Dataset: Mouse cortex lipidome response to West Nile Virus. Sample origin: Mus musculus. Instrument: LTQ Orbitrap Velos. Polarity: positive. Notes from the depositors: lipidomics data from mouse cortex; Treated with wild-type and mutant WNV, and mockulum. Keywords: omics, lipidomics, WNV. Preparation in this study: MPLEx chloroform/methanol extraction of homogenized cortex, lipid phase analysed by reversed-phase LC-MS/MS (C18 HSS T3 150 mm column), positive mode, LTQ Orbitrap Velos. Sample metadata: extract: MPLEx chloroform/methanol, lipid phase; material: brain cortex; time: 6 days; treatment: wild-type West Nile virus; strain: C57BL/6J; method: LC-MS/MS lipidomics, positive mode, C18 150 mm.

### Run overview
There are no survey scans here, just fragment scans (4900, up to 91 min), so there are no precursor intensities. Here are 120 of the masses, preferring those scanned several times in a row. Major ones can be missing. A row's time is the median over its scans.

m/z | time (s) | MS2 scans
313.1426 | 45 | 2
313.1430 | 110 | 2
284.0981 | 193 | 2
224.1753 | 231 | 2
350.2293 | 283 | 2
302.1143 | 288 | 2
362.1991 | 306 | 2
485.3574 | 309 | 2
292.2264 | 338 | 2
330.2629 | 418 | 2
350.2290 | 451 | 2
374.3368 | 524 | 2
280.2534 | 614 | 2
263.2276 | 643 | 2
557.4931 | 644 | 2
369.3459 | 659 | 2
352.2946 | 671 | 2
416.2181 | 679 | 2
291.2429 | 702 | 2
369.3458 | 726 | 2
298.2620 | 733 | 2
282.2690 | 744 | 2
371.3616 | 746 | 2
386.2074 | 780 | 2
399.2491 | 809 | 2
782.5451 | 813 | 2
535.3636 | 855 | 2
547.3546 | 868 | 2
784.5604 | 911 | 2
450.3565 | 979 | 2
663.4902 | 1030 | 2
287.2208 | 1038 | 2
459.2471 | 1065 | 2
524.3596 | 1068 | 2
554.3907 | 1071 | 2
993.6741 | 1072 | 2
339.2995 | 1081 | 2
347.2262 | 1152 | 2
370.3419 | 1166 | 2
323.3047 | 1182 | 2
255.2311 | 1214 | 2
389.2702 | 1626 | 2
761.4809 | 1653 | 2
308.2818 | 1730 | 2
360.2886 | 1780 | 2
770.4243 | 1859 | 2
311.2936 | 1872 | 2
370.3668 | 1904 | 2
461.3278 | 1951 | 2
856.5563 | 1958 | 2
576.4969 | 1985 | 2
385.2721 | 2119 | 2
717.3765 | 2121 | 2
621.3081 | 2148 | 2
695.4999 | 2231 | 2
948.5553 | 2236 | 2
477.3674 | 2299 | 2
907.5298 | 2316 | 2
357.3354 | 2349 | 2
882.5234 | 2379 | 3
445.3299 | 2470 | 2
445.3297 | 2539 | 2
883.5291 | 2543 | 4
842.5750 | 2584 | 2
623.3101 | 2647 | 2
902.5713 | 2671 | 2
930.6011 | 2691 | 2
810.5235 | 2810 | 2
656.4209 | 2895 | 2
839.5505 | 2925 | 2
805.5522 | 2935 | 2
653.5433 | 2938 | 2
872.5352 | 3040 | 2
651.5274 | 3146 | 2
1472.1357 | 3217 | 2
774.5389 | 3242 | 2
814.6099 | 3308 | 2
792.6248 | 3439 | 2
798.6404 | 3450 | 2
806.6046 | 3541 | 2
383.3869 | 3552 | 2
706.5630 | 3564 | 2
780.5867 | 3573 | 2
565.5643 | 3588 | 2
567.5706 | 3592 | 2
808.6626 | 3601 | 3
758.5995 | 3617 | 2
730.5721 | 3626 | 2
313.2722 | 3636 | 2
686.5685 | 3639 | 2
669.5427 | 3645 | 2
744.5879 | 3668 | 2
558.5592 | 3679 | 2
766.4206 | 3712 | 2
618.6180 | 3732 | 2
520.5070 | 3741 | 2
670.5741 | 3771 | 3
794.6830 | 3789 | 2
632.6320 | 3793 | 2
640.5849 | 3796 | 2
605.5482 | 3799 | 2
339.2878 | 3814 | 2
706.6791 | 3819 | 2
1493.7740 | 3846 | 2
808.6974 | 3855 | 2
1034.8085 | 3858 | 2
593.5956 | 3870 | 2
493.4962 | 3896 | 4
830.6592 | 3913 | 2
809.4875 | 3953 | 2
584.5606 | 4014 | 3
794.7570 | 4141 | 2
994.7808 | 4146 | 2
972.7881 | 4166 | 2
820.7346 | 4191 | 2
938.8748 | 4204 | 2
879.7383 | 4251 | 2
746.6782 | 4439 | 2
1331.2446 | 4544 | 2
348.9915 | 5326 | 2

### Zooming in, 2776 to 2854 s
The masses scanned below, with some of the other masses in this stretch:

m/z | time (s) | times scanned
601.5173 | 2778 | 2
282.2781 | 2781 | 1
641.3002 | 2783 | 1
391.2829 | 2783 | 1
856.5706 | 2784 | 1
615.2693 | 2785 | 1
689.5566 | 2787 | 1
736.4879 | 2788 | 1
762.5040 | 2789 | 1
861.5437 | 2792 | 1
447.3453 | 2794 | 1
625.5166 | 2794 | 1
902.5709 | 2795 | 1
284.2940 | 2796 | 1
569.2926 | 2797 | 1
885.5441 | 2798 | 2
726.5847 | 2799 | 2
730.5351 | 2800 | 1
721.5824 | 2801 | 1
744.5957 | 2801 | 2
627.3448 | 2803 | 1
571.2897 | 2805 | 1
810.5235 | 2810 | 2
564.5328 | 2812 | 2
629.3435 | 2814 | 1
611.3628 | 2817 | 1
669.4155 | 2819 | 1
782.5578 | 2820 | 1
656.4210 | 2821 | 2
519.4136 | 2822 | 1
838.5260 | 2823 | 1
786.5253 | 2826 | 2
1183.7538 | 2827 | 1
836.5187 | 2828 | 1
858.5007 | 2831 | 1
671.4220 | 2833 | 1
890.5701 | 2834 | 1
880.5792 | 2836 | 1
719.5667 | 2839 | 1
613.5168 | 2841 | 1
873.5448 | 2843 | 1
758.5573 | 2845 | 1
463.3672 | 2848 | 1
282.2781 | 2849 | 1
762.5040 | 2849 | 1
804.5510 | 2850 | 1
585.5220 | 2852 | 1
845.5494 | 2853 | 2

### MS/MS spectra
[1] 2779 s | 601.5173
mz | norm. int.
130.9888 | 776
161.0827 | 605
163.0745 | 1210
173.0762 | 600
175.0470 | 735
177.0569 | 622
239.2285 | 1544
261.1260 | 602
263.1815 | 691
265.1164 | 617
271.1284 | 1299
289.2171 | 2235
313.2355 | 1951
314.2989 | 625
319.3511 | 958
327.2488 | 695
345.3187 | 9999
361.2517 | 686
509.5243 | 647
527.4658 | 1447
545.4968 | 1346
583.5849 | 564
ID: Ion formula probably C39H69O4+. This scan alone may not settle the call.

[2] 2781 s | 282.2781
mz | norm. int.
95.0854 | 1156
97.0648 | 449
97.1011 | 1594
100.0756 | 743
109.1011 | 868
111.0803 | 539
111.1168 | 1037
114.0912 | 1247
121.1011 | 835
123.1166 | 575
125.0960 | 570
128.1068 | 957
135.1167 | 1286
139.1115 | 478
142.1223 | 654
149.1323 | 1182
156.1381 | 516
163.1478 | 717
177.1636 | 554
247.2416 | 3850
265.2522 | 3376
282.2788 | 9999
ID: Fragment formulas: 265.2522 C18H33O+, 247.2416 C18H31+, 135.1167 C10H15+, 97.1011 C7H13+. A weak lead: FA 18:1 amide, C18H35NO, [M+H]+. (p = 0.53)

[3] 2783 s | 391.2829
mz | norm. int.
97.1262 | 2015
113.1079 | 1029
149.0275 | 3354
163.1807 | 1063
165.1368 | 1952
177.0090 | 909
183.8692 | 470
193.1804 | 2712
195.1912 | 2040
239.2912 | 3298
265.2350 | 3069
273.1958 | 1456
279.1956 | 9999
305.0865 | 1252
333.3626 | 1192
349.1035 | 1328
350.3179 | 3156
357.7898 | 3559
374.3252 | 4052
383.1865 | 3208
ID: Ion formula probably C24H39O4+. Much of the strong signal is not assigned to this ion.

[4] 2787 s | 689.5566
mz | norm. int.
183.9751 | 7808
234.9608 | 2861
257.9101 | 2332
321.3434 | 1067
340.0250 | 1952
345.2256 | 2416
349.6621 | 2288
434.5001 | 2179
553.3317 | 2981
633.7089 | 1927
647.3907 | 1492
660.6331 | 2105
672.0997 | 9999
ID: Ion formula probably C38H78N2O6P+.

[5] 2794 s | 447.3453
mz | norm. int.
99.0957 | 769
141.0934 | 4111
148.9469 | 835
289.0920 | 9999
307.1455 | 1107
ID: Ion formula probably C28H47O4+. Much of the strong signal is not assigned to this ion.

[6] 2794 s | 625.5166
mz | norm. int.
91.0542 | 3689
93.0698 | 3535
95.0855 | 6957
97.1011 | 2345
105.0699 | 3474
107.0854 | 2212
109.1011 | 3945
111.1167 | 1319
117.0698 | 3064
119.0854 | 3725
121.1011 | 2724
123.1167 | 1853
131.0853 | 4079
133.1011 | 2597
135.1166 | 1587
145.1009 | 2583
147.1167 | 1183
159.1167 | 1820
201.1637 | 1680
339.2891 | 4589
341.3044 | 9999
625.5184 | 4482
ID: Fragment formulas: 341.3044 C21H41O3+, 95.0855 C7H11+. C41H69O4+; most likely C41H70O5 as [M+H-H2O]+. No structure assigned. (p = 0.95) Class: Glycerolipids.

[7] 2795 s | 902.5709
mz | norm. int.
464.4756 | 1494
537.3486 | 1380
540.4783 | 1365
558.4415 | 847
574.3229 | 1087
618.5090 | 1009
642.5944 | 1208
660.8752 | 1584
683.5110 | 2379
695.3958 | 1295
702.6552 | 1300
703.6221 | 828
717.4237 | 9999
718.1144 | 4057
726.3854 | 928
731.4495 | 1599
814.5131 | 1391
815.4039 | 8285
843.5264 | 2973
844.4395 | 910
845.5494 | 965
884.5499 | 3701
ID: Ion formula probably C47H85NO13P+. This ion alone may not settle the call.

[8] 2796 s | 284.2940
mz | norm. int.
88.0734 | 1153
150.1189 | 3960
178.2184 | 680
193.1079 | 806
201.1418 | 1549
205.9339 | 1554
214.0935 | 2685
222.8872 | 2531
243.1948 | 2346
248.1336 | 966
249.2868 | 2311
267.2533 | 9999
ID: Ion formula probably C18H38NO+. Much of the strong signal is not assigned to this ion.

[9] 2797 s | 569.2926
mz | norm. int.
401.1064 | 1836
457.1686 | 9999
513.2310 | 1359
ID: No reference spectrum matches. Candidate ion formulas, none certain: C29H45O11+, score 0.59. If right, neutral C29H44O11, [M+H]+. Precursor loses C4H8 to 513.2310.

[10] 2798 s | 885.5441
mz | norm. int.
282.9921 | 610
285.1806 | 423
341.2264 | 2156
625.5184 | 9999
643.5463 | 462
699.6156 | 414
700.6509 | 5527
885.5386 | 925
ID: Assigned ions: 643.5463 C45H71O2+, 341.2264 C26H29+. Probably PI 38:5, C47H81O13P, as [M+H]+. (p = 0.71)

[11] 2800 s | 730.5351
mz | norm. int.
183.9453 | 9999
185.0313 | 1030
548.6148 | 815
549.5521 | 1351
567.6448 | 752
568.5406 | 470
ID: Ion formula probably C40H77NO8P+. This scan alone may not settle the call. Much of the strong signal is not assigned to this ion.

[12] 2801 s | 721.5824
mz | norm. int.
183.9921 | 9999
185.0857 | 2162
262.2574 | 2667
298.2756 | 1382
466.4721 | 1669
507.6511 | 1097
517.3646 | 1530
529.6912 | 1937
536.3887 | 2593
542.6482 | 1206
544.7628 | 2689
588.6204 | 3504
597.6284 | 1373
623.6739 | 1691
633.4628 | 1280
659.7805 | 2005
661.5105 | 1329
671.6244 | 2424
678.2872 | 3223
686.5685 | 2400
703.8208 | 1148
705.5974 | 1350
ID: Ion formula probably C39H82N2O7P+. This scan alone may not settle the call.

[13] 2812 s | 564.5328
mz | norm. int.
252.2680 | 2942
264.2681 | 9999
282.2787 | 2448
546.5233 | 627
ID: Peaks explained: 546.5233 C36H68NO2+, 282.2787 C18H36NO+, 264.2681 C18H34N+, 252.2680 C17H34N+. Level 3: Cer 18:1;O2/18:1 | C36H69NO3 | [M+H]+.

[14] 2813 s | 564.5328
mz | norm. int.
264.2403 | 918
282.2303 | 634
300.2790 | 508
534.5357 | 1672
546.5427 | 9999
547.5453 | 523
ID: Ion formula probably C36H70NO3+. Much of the strong signal is not assigned to this ion.

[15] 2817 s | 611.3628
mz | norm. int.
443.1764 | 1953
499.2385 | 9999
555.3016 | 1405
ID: Fragments: 555.3016 C36H44O3P+, 499.2385 C32H36O3P+, 443.1764 C28H28O3P+. Ion formula probably C40H52O3P+. (p = 0.66). Class: Benzene and substituted derivatives.
Candidates for C40H51O3P [M+H]+, with the chance of each:
- 0.10 CC(C)(C)c1ccc(OP(Oc2ccc(-c3ccccc3)cc2)Oc2ccc(C(C)(C)C)cc2C(C)(C)C)c(C(C)(C)C)c1 (in silico)
- 0.90 not listed

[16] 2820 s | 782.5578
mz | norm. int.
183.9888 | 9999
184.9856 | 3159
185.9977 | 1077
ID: Ion formula probably C44H79NO8P+. The selected precursor is its M+2 isotope peak.

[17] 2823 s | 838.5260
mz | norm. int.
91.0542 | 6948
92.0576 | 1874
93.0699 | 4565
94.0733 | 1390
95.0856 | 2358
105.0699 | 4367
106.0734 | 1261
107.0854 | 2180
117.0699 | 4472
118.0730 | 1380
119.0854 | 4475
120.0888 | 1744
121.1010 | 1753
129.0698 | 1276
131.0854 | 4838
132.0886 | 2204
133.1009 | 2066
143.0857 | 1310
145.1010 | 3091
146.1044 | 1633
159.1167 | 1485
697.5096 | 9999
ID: Ion formula probably C49H75NO8P+. The selected precursor is its M+2 isotope peak. (p = 0.73)

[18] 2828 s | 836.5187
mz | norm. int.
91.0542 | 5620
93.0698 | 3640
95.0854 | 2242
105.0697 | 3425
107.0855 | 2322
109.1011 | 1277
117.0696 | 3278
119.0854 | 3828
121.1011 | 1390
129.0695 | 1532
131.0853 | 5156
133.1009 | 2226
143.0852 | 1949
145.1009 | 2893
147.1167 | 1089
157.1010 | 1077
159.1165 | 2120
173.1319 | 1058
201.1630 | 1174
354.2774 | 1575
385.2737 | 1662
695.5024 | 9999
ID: Fragments are those of a phosphatidylethanolamine. Mass fits PE 44:12, C49H74NO8P, as [M+H]+.

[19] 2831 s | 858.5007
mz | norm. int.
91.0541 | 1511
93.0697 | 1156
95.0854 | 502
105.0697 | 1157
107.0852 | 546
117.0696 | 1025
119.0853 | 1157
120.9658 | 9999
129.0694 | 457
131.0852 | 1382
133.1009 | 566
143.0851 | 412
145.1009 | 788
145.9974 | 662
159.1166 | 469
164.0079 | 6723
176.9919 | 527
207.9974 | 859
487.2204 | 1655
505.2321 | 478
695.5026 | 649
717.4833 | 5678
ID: Elutes with scan 18, and together they fit one molecule, C49H74NO8P, as [M+H]+ there and [M+Na]+ here. So this ion is probably C49H74NNaO8P+.

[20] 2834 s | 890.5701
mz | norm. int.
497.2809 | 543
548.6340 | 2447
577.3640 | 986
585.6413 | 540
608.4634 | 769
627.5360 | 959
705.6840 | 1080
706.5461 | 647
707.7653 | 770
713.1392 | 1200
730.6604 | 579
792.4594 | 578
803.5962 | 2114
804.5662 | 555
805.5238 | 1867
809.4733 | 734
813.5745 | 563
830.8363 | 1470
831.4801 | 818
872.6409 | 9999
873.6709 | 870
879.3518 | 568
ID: Ion formula probably C46H85NO13P+. This ion alone may not settle the call. Much of the strong signal is not assigned to this ion.

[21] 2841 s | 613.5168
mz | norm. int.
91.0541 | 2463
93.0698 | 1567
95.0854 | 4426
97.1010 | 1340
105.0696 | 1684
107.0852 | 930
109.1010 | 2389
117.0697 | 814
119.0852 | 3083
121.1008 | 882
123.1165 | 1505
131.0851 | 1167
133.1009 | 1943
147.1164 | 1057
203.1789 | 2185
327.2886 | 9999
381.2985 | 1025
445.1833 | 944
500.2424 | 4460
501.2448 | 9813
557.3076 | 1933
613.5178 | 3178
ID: Ion formula probably C40H69O4+.

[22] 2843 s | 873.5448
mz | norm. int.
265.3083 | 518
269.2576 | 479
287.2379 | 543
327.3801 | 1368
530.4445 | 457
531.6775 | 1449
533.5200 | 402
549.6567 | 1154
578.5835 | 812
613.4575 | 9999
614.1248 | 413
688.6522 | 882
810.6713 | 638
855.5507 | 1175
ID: A weak lead: PI 37:4, C46H81O13P, [M+H]+. This scan alone may not settle the call. (p = 0.69)

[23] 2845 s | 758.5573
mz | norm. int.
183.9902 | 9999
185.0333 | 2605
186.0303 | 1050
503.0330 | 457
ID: Ion formula probably C42H79NO8P+. The selected precursor is its M+2 isotope peak.

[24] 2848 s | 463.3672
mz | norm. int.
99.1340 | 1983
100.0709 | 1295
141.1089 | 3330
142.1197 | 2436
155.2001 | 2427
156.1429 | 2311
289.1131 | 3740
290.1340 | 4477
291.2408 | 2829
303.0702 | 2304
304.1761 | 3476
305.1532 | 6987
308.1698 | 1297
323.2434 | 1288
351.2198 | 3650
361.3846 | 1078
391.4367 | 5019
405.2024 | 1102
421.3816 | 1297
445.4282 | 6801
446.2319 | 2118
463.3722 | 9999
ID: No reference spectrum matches. Formula: undetermined.

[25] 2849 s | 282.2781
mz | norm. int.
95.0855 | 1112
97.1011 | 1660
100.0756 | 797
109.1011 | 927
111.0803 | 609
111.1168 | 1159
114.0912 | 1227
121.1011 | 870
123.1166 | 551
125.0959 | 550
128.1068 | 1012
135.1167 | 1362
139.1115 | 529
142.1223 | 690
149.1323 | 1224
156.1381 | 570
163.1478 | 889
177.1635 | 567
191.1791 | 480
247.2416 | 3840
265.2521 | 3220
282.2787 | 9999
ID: A weak lead: FA 18:1 amide, C18H35NO, [M+H]+. (p = 0.50)

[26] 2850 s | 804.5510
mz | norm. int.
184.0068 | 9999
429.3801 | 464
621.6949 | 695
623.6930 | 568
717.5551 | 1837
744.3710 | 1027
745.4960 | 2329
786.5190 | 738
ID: Ion formula probably C46H79NO8P+. (p = 0.56)

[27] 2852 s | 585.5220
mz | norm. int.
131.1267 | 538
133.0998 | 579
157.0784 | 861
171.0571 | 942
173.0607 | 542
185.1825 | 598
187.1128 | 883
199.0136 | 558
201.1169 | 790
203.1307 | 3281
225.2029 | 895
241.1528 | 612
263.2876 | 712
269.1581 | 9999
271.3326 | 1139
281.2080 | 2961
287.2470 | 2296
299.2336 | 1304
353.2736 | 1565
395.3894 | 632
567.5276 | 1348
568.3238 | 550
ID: Ion formula probably C39H69O3+. This scan alone may not settle the call. Much of the strong signal is not assigned to this ion.

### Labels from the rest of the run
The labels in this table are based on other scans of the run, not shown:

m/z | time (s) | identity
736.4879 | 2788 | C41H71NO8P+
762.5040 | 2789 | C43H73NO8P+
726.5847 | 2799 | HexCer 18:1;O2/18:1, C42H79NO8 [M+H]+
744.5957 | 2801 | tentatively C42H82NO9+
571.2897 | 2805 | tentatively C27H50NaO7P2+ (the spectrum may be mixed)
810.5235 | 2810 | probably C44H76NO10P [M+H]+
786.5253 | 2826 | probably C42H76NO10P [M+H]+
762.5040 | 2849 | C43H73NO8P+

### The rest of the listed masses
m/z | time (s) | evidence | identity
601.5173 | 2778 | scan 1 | tentatively C39H69O4+
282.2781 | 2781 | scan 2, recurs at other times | tentatively FA 18:1 amide, C18H35NO [M+H]+, usually a lab contaminant (perhaps background, or a peak's tail)
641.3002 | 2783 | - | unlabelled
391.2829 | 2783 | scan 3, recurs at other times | tentatively C24H39O4+ (the spectrum may be mixed) (perhaps background, or a peak's tail)
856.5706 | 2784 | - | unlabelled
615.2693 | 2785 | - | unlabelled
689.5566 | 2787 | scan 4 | tentatively C38H78N2O6P+
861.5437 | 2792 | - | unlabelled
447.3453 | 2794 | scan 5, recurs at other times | tentatively C28H47O4+ (the spectrum may be mixed) (perhaps background, or a peak's tail)
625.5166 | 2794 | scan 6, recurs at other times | probably C41H70O5 [M+H-H2O]+ (perhaps background, or a peak's tail)
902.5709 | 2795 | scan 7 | tentatively C47H85NO13P+
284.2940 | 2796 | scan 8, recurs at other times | tentatively C18H38NO+ (the spectrum may be mixed) (perhaps background, or a peak's tail)
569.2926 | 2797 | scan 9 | unlabelled
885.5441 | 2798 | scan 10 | likely PI 38:5, C47H81O13P [M+H]+
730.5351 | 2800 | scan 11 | tentatively C40H77NO8P+ (the spectrum may be mixed)
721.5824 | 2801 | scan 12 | tentatively C39H82N2O7P+
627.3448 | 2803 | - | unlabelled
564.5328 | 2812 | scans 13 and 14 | Cer 18:1;O2/18:1, C36H69NO3 [M+H]+
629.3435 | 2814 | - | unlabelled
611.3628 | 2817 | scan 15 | tentatively C40H52O3P+
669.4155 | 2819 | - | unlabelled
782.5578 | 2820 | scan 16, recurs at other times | perhaps an isotope peak of C44H79NO8P+ (perhaps background, or a peak's tail)
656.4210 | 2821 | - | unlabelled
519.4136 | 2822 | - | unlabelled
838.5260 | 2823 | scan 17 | perhaps an isotope peak of C49H75NO8P+
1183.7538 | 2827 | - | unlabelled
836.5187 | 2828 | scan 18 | PE 44:12, C49H74NO8P [M+H]+
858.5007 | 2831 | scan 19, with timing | probably [M+Na]+ of the molecule that gives 836.5187 (PE 44:12)
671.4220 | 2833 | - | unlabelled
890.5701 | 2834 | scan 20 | tentatively C46H85NO13P+ (the spectrum may be mixed)
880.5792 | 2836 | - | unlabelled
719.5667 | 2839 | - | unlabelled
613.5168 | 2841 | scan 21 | tentatively C40H69O4+
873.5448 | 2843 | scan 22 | tentatively PI 37:4, C46H81O13P [M+H]+
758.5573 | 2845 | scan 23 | perhaps an isotope peak of C42H79NO8P+
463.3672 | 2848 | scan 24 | unlabelled
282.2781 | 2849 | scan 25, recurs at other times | tentatively FA 18:1 amide, C18H35NO [M+H]+, usually a lab contaminant (perhaps background, or a peak's tail)
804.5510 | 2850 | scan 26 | tentatively C46H79NO8P+
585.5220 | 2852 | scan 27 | tentatively C39H69O3+ (the spectrum may be mixed)
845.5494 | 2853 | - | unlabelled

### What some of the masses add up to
- At 2828 s, 2 masses probably come from one molecule, PE 44:12 (C49H74NO8P): 836.5187 [M+H]+ and 858.5007 [M+Na]+.